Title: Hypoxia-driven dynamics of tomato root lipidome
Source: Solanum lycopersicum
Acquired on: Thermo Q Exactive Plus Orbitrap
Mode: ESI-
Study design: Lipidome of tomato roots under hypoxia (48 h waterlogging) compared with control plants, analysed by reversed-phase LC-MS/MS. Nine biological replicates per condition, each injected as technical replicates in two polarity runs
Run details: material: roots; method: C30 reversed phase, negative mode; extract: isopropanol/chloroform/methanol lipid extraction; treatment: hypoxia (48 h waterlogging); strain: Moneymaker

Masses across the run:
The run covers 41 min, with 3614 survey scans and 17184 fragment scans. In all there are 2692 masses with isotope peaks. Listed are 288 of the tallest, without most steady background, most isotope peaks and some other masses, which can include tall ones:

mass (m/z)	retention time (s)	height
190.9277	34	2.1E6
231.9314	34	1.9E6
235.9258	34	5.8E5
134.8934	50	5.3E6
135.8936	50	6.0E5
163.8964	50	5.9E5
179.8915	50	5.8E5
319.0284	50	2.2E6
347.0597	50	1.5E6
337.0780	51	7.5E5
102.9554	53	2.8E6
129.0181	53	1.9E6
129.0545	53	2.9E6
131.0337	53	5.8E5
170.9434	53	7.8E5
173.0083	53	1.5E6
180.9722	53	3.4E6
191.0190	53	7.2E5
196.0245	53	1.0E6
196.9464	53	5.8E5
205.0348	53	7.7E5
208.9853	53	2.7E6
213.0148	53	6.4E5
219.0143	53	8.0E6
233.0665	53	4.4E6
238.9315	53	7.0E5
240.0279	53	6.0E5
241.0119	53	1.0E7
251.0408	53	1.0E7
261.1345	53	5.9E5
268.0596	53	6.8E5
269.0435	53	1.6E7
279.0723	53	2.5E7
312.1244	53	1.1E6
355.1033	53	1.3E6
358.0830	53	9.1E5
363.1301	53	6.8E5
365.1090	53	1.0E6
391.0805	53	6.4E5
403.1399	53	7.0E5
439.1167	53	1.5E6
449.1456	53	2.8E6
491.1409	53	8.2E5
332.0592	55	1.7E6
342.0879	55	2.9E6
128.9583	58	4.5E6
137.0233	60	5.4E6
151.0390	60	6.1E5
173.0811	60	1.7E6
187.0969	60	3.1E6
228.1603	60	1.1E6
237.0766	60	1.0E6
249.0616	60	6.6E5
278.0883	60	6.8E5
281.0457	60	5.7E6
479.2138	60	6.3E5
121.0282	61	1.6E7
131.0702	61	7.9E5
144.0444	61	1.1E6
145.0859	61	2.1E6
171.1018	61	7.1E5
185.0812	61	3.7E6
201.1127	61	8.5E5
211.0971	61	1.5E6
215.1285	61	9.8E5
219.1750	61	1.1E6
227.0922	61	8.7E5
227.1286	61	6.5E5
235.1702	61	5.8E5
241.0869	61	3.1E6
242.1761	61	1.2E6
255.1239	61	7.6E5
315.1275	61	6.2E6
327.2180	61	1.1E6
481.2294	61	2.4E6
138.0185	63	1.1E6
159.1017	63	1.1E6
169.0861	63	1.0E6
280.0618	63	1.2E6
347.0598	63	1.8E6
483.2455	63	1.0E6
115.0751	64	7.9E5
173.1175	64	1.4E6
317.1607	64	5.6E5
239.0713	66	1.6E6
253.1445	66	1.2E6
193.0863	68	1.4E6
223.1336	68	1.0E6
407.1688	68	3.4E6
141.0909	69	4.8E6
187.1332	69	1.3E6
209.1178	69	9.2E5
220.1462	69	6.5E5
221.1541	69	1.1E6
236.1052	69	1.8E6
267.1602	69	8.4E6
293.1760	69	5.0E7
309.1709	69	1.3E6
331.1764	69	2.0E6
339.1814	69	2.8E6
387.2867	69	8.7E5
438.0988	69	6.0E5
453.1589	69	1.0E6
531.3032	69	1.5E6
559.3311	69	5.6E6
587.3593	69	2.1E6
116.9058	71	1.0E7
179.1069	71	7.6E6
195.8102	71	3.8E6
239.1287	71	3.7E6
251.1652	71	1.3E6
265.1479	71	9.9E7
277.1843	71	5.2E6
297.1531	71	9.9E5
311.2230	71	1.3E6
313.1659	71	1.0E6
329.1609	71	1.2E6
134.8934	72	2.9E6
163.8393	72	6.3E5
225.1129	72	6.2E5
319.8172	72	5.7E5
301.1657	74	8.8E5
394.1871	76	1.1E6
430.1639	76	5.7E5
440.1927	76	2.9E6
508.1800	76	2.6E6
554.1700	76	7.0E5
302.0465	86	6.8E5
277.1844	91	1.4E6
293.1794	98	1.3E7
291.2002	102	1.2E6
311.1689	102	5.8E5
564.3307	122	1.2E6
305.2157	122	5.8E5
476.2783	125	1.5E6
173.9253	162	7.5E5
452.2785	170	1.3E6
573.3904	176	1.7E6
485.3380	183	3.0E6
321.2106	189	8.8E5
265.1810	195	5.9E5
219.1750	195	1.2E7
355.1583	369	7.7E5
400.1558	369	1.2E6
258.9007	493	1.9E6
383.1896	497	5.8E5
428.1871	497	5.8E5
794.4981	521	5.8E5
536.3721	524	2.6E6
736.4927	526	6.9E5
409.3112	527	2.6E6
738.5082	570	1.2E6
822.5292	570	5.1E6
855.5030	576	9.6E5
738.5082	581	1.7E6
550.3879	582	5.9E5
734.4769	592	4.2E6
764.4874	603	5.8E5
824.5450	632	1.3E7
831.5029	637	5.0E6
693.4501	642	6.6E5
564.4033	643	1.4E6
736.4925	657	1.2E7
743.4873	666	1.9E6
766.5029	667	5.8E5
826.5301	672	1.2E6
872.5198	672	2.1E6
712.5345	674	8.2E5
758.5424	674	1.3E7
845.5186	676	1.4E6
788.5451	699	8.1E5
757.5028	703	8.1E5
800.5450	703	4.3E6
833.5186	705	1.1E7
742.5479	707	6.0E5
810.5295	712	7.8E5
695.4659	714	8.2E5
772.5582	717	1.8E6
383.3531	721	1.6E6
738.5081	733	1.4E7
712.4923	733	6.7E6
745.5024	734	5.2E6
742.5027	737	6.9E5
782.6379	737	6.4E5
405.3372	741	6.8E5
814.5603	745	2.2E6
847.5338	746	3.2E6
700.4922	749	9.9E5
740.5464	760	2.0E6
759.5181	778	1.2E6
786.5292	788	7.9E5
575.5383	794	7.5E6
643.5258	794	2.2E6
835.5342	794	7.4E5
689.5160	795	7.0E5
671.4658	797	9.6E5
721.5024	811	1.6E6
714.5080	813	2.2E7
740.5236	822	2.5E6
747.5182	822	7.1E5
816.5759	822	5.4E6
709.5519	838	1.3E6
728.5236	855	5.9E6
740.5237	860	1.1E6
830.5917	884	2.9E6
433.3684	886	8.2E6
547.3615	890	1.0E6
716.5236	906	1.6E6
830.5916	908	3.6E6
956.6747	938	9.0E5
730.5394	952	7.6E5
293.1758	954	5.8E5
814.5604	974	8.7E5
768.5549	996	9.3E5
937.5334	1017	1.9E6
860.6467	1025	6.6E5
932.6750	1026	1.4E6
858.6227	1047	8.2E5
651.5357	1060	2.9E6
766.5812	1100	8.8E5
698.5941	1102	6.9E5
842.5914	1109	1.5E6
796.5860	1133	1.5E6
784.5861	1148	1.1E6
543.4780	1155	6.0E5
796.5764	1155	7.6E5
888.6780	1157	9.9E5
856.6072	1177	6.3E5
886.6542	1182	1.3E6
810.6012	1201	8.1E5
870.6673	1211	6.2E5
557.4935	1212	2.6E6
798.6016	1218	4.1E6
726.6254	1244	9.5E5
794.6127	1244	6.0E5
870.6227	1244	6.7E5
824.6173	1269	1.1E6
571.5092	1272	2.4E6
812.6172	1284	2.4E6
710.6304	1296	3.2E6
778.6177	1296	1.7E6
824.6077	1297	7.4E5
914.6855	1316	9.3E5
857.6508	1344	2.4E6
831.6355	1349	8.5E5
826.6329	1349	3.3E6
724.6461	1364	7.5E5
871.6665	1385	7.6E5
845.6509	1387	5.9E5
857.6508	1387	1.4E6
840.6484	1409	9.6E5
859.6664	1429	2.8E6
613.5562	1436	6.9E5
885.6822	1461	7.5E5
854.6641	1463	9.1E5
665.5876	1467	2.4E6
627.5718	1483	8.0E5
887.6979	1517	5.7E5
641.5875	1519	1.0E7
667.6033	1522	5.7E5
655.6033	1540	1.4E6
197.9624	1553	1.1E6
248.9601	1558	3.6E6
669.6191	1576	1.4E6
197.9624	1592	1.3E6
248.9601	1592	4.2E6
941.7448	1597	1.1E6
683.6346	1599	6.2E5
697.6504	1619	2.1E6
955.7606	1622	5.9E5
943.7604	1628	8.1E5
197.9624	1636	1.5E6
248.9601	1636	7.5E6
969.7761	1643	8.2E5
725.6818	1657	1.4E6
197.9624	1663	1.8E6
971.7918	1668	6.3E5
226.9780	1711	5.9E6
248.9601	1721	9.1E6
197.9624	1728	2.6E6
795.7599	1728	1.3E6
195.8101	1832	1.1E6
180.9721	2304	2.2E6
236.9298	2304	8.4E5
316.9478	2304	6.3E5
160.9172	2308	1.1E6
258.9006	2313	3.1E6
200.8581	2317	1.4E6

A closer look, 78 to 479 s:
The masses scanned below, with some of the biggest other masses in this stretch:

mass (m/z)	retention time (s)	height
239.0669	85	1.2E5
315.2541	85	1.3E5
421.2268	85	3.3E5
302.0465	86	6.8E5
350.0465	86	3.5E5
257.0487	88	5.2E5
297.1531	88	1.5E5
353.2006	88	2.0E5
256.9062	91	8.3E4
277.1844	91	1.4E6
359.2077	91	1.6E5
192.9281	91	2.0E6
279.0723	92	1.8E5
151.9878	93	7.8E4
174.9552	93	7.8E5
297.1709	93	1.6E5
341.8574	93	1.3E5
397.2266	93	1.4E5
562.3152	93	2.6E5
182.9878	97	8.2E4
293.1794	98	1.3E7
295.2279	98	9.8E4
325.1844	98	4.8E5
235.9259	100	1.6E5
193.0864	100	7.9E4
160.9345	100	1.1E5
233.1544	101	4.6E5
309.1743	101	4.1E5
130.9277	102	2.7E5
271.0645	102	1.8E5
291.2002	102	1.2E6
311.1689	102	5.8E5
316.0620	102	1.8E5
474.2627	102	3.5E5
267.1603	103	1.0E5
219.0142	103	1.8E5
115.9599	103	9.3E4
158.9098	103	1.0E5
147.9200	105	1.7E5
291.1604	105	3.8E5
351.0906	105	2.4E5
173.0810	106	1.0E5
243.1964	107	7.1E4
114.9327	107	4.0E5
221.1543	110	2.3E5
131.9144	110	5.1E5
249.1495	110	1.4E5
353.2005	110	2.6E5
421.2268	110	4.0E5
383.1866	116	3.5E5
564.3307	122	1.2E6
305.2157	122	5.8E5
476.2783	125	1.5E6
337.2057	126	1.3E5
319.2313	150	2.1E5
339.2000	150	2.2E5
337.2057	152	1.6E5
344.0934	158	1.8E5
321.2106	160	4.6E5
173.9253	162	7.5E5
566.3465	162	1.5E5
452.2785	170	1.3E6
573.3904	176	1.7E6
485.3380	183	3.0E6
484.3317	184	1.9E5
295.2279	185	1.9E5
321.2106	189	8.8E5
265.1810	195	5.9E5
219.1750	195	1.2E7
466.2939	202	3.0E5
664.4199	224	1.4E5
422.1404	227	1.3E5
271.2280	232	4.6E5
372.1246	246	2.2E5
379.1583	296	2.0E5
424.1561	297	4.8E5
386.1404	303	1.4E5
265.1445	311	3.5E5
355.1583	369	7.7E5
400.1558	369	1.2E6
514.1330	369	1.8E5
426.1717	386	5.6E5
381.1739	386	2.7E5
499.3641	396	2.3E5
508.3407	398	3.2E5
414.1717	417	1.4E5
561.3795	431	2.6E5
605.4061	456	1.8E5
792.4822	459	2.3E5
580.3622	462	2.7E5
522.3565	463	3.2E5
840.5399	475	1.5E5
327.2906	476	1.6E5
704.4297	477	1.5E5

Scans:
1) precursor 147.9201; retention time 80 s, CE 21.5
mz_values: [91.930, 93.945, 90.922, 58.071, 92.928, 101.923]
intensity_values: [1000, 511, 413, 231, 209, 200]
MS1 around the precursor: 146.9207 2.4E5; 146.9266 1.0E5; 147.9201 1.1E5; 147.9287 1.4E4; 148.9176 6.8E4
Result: Likely inorganic or metal-containing ion.

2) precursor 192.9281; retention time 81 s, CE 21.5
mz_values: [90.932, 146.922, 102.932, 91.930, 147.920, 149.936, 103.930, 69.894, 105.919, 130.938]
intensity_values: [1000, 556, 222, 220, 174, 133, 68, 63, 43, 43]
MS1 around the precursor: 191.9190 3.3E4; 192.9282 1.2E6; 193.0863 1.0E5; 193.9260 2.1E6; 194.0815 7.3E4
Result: Likely inorganic or metal-containing ion.

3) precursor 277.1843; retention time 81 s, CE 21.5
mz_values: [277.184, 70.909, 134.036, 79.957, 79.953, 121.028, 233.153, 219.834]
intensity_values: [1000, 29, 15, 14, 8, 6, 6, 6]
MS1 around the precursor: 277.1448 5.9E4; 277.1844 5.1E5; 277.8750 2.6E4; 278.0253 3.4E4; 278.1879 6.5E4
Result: Tentative composition C14H29O3S-. This scan alone may not settle the call.

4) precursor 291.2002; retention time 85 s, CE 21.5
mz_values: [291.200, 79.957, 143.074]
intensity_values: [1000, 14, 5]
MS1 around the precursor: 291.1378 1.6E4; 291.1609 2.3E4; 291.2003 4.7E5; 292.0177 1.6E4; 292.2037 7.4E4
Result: Tentative composition C15H31O3S-. This scan alone may not settle the call.
Structure candidates for C15H32O3S [M-H]-, most likely first:
- pentadecane-1-sulfonic acid, CCCCCCCCCCCCCCCS(=O)(=O)O, p=0.16
- pentadecane-5-sulfonic acid, CCCCCCCCCCC(CCCC)S(=O)(=O)O, p=0.03
- pentadecane-4-sulfonic acid, CCCCCCCCCCCC(CCC)S(=O)(=O)O, p=0.03
- something else, p=0.78

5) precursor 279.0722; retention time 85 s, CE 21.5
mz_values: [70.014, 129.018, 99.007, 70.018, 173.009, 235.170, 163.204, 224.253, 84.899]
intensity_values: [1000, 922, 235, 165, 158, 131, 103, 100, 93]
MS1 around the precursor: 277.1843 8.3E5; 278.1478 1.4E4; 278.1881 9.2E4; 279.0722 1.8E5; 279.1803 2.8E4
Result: Ion formula C10H15O9-; adduct and structure open. This scan alone may not settle the call.

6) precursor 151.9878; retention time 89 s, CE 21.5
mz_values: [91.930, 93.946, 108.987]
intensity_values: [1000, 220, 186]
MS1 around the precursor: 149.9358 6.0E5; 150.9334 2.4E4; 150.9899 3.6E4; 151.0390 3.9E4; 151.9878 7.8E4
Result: Likely inorganic or metal-containing ion. This scan alone may not settle the call.

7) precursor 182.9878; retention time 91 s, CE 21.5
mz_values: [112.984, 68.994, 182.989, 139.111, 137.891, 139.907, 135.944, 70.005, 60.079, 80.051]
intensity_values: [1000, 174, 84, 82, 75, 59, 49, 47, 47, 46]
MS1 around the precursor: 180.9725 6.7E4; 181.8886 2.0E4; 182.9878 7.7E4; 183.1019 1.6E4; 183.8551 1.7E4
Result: Likely inorganic or metal-containing ion.

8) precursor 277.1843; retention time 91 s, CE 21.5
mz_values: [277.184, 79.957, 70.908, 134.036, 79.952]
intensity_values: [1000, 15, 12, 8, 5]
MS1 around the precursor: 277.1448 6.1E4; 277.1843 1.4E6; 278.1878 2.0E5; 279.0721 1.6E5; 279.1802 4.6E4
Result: Tentative composition C14H29O3S-. This scan alone may not settle the call.

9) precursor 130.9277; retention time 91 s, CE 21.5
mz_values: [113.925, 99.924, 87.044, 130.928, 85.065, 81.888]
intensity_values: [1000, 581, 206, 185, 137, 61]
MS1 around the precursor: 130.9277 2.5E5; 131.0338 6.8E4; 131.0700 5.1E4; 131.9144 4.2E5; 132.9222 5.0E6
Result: Likely inorganic or metal-containing ion.

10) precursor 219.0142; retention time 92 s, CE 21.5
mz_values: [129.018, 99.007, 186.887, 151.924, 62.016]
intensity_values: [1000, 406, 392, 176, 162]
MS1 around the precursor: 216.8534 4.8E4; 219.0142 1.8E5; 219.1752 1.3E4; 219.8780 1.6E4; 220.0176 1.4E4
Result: Tentative composition C7H7O8-. This scan alone may not settle the call.

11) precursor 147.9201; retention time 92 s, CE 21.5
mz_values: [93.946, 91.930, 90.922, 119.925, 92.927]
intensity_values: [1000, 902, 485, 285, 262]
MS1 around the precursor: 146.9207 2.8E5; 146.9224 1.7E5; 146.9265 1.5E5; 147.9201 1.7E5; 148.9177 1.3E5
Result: Likely inorganic or metal-containing ion.

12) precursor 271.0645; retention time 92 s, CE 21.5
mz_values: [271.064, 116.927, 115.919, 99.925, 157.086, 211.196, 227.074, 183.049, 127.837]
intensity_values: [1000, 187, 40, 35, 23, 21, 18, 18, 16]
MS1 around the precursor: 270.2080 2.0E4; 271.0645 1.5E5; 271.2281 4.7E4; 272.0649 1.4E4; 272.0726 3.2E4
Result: Likely inorganic or metal-containing ion.

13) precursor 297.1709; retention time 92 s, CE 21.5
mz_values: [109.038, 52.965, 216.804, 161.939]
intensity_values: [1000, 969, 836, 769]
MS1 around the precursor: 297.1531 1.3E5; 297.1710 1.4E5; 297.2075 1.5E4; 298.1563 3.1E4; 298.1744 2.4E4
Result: Tentative composition C16H25O5-. The spectrum may be mixed.

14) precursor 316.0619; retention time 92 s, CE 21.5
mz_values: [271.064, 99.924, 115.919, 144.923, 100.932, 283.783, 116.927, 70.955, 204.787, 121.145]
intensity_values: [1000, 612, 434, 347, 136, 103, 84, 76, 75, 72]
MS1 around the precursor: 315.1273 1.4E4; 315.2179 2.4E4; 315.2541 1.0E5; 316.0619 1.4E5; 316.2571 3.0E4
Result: Likely inorganic or metal-containing ion.

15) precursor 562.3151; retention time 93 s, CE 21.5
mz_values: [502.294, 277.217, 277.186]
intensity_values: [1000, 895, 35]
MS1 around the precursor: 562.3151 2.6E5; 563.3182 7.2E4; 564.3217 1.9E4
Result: LPC 18:3, C26H48NO7P, [M+HCOO]-; lysophosphatidylcholine by its class-specific fragments.
Assigned peaks:
- 502.294: C25H45NO7P-
- 277.217: C18H29O2-

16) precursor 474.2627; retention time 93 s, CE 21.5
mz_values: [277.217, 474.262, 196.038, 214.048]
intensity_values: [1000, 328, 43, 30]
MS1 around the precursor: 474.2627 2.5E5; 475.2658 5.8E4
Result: LPE 18:3, C23H42NO7P, [M-H]-; lysophosphatidylethanolamine by its class-specific fragments.
Assigned peaks:
- 474.262: C23H41NO7P- precursor
- 277.217: C18H29O2-
- 196.038: C5H11NO5P-

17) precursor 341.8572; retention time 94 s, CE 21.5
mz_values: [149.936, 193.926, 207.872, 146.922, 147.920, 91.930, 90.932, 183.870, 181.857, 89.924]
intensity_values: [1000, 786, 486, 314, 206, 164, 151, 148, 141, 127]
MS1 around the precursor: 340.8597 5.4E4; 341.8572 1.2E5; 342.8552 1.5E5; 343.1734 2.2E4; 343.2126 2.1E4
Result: Likely inorganic or metal-containing ion.

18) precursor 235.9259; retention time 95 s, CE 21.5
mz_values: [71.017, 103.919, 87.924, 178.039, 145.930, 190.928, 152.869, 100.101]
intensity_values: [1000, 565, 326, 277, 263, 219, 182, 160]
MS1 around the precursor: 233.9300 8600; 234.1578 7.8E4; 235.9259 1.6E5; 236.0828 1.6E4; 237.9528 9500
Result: Likely inorganic or metal-containing ion. This scan alone may not settle the call.

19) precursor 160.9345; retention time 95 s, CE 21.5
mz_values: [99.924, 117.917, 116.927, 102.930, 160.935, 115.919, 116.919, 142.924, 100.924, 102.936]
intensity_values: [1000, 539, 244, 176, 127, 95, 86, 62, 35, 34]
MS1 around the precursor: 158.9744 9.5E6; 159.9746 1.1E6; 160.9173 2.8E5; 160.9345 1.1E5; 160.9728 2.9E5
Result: Likely inorganic or metal-containing ion. The spectrum may be mixed.

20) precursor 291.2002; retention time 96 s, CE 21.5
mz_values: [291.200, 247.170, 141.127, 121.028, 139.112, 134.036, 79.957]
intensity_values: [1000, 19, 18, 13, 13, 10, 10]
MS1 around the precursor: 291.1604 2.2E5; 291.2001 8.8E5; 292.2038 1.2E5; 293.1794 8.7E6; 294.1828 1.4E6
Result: Tentative composition C15H31O3S-.

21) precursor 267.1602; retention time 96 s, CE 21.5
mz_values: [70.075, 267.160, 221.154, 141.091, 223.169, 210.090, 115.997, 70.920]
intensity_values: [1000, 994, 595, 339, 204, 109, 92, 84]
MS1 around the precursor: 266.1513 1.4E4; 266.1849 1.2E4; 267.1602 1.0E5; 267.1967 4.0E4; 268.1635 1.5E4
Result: Ion formula C15H23O4-; adduct and structure open.

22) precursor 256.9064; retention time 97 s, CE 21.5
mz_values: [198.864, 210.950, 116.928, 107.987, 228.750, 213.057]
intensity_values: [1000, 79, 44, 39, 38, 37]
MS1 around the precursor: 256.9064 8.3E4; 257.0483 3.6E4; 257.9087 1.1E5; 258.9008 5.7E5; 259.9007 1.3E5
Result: Likely inorganic or metal-containing ion. This scan alone may not settle the call.

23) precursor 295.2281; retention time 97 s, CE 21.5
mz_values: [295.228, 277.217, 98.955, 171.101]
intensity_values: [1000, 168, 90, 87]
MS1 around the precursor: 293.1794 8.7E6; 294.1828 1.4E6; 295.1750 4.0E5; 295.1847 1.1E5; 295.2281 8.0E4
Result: Ion formula C18H31O3-; adduct and structure open. This scan alone may not settle the call. The spectrum may be mixed.

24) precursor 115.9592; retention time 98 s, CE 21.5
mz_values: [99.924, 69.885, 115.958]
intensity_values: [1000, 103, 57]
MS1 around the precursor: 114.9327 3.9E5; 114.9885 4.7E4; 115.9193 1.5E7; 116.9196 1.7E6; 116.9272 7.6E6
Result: Likely inorganic or metal-containing ion. This scan alone may not settle the call. The spectrum may be mixed.

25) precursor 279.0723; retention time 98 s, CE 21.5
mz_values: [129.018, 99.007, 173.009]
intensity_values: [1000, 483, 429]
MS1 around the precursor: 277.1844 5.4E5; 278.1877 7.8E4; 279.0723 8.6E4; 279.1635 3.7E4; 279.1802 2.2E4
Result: Tentative composition C10H15O9-. This scan alone may not settle the call.

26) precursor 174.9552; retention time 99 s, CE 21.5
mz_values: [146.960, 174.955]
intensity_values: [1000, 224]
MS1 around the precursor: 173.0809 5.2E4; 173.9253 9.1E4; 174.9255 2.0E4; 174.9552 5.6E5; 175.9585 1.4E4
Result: Likely inorganic or metal-containing ion.

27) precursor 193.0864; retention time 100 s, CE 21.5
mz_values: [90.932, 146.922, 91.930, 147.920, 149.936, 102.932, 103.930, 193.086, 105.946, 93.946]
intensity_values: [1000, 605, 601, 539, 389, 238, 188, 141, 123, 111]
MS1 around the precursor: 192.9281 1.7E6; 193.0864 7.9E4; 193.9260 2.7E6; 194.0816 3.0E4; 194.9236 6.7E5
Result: Likely inorganic or metal-containing ion. The spectrum may be mixed.

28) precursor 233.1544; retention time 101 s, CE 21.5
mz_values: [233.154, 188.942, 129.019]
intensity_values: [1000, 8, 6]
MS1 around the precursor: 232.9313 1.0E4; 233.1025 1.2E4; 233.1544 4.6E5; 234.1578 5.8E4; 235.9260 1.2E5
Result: Tentative composition C15H21O2-. This ion alone may not settle the call.

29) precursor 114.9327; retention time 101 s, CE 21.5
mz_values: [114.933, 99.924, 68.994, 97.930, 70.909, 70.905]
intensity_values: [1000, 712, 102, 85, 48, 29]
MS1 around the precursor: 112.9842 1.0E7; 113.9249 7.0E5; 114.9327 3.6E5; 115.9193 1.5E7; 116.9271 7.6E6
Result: Likely inorganic or metal-containing ion. This scan alone may not settle the call.

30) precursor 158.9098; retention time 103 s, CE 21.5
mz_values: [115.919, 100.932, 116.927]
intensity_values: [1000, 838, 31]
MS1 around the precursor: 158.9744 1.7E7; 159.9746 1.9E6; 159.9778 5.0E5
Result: Likely inorganic or metal-containing ion. The spectrum may be mixed.

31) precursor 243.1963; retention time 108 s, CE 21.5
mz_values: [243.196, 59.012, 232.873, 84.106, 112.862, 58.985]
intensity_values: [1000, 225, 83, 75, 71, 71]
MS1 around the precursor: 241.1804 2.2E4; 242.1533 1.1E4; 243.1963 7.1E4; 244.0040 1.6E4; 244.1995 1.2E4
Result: Tentative composition C14H27O3-.

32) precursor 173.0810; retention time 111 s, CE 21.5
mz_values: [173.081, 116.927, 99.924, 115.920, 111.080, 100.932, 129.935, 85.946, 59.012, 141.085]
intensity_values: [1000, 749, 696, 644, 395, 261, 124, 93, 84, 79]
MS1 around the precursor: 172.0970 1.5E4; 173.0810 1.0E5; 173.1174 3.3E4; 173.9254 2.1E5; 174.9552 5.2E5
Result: Likely inorganic or metal-containing ion.

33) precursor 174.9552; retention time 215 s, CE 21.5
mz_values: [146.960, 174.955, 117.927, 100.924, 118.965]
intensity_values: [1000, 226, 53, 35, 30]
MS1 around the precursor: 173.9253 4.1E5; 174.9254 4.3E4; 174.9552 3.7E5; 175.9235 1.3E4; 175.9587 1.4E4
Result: Likely inorganic or metal-containing ion.

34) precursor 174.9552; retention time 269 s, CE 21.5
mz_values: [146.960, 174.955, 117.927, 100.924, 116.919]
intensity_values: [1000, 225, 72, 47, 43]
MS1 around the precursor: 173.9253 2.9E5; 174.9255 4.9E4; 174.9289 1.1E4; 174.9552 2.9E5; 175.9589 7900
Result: Likely inorganic or metal-containing ion.

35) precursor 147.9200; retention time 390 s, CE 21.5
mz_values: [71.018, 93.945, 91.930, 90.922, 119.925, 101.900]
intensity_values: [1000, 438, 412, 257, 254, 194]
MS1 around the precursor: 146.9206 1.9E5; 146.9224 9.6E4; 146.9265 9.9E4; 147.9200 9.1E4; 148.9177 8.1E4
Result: Likely inorganic or metal-containing ion.

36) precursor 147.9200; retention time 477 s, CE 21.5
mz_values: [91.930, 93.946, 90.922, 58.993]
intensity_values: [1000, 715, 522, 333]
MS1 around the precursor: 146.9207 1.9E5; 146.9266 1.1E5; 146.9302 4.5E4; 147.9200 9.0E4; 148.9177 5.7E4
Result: Likely inorganic or metal-containing ion.

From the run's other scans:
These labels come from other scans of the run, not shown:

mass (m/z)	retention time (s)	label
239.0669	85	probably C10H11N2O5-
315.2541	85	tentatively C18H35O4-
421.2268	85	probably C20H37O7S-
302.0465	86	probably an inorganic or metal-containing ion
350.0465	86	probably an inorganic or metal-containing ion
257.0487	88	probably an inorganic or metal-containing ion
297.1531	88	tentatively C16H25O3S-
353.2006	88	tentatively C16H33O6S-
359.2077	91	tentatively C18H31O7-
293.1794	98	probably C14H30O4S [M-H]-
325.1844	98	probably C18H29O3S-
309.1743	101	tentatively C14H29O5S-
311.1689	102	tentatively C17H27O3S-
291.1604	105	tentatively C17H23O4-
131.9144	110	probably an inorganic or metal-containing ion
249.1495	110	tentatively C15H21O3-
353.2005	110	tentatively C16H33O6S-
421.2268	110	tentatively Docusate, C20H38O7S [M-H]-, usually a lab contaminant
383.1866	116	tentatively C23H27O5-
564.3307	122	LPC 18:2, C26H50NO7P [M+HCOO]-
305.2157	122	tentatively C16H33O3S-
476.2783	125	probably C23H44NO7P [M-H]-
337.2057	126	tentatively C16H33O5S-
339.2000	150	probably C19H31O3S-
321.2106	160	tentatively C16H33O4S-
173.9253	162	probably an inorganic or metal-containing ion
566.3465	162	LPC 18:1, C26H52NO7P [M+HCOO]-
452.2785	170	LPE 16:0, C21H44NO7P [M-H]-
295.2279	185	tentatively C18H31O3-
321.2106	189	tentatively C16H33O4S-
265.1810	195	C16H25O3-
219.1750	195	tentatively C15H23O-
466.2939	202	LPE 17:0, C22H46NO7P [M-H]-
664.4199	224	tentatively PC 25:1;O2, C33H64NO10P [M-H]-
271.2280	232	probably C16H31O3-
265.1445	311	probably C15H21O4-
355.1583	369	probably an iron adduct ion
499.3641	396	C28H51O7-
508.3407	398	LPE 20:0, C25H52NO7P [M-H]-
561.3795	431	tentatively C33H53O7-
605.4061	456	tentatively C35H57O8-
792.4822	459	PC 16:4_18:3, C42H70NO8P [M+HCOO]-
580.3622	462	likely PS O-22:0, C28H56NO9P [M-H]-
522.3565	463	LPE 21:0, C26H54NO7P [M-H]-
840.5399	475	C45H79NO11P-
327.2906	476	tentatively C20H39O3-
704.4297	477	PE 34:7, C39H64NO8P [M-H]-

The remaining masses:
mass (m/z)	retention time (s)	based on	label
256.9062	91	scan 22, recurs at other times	probably an inorganic or metal-containing ion (perhaps background, or a peak's tail)
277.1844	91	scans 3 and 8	tentatively C14H29O3S-
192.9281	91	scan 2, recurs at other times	probably an inorganic or metal-containing ion (perhaps background, or a peak's tail)
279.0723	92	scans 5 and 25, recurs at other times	probably C10H15O9- (perhaps background, or a peak's tail)
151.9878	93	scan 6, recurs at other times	probably an inorganic or metal-containing ion (perhaps background, or a peak's tail)
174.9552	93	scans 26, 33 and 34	probably an inorganic or metal-containing ion
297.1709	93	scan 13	tentatively C16H25O5- (the spectrum may be mixed)
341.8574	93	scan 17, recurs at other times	probably an inorganic or metal-containing ion (perhaps background, or a peak's tail)
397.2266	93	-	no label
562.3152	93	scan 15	LPC 18:3, C26H48NO7P [M+HCOO]-
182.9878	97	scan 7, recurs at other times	probably an inorganic or metal-containing ion (perhaps background, or a peak's tail)
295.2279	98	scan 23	probably C18H31O3- (the spectrum may be mixed)
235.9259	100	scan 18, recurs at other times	probably an inorganic or metal-containing ion (perhaps background, or a peak's tail)
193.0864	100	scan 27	probably an inorganic or metal-containing ion
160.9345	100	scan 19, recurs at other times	probably an inorganic or metal-containing ion (perhaps background, or a peak's tail)
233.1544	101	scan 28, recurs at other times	tentatively C15H21O2- (perhaps background, or a peak's tail)
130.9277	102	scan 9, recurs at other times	probably an inorganic or metal-containing ion (perhaps background, or a peak's tail)
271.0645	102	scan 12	probably an inorganic or metal-containing ion
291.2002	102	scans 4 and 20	tentatively C15H31O3S-
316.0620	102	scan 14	probably an inorganic or metal-containing ion
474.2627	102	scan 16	LPE 18:3, C23H42NO7P [M-H]-
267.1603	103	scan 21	probably C15H23O4-
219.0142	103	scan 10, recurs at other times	tentatively C7H7O8- (perhaps background, or a peak's tail)
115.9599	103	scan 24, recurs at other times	probably an inorganic or metal-containing ion (perhaps background, or a peak's tail)
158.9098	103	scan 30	probably an inorganic or metal-containing ion
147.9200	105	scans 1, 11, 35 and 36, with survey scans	probably an isotope peak of 144.9222
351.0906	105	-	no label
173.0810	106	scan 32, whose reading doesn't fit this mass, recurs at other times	no label (perhaps background, or a peak's tail)
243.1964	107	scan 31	tentatively C14H27O3-
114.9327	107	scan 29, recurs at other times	probably an inorganic or metal-containing ion (perhaps background, or a peak's tail)
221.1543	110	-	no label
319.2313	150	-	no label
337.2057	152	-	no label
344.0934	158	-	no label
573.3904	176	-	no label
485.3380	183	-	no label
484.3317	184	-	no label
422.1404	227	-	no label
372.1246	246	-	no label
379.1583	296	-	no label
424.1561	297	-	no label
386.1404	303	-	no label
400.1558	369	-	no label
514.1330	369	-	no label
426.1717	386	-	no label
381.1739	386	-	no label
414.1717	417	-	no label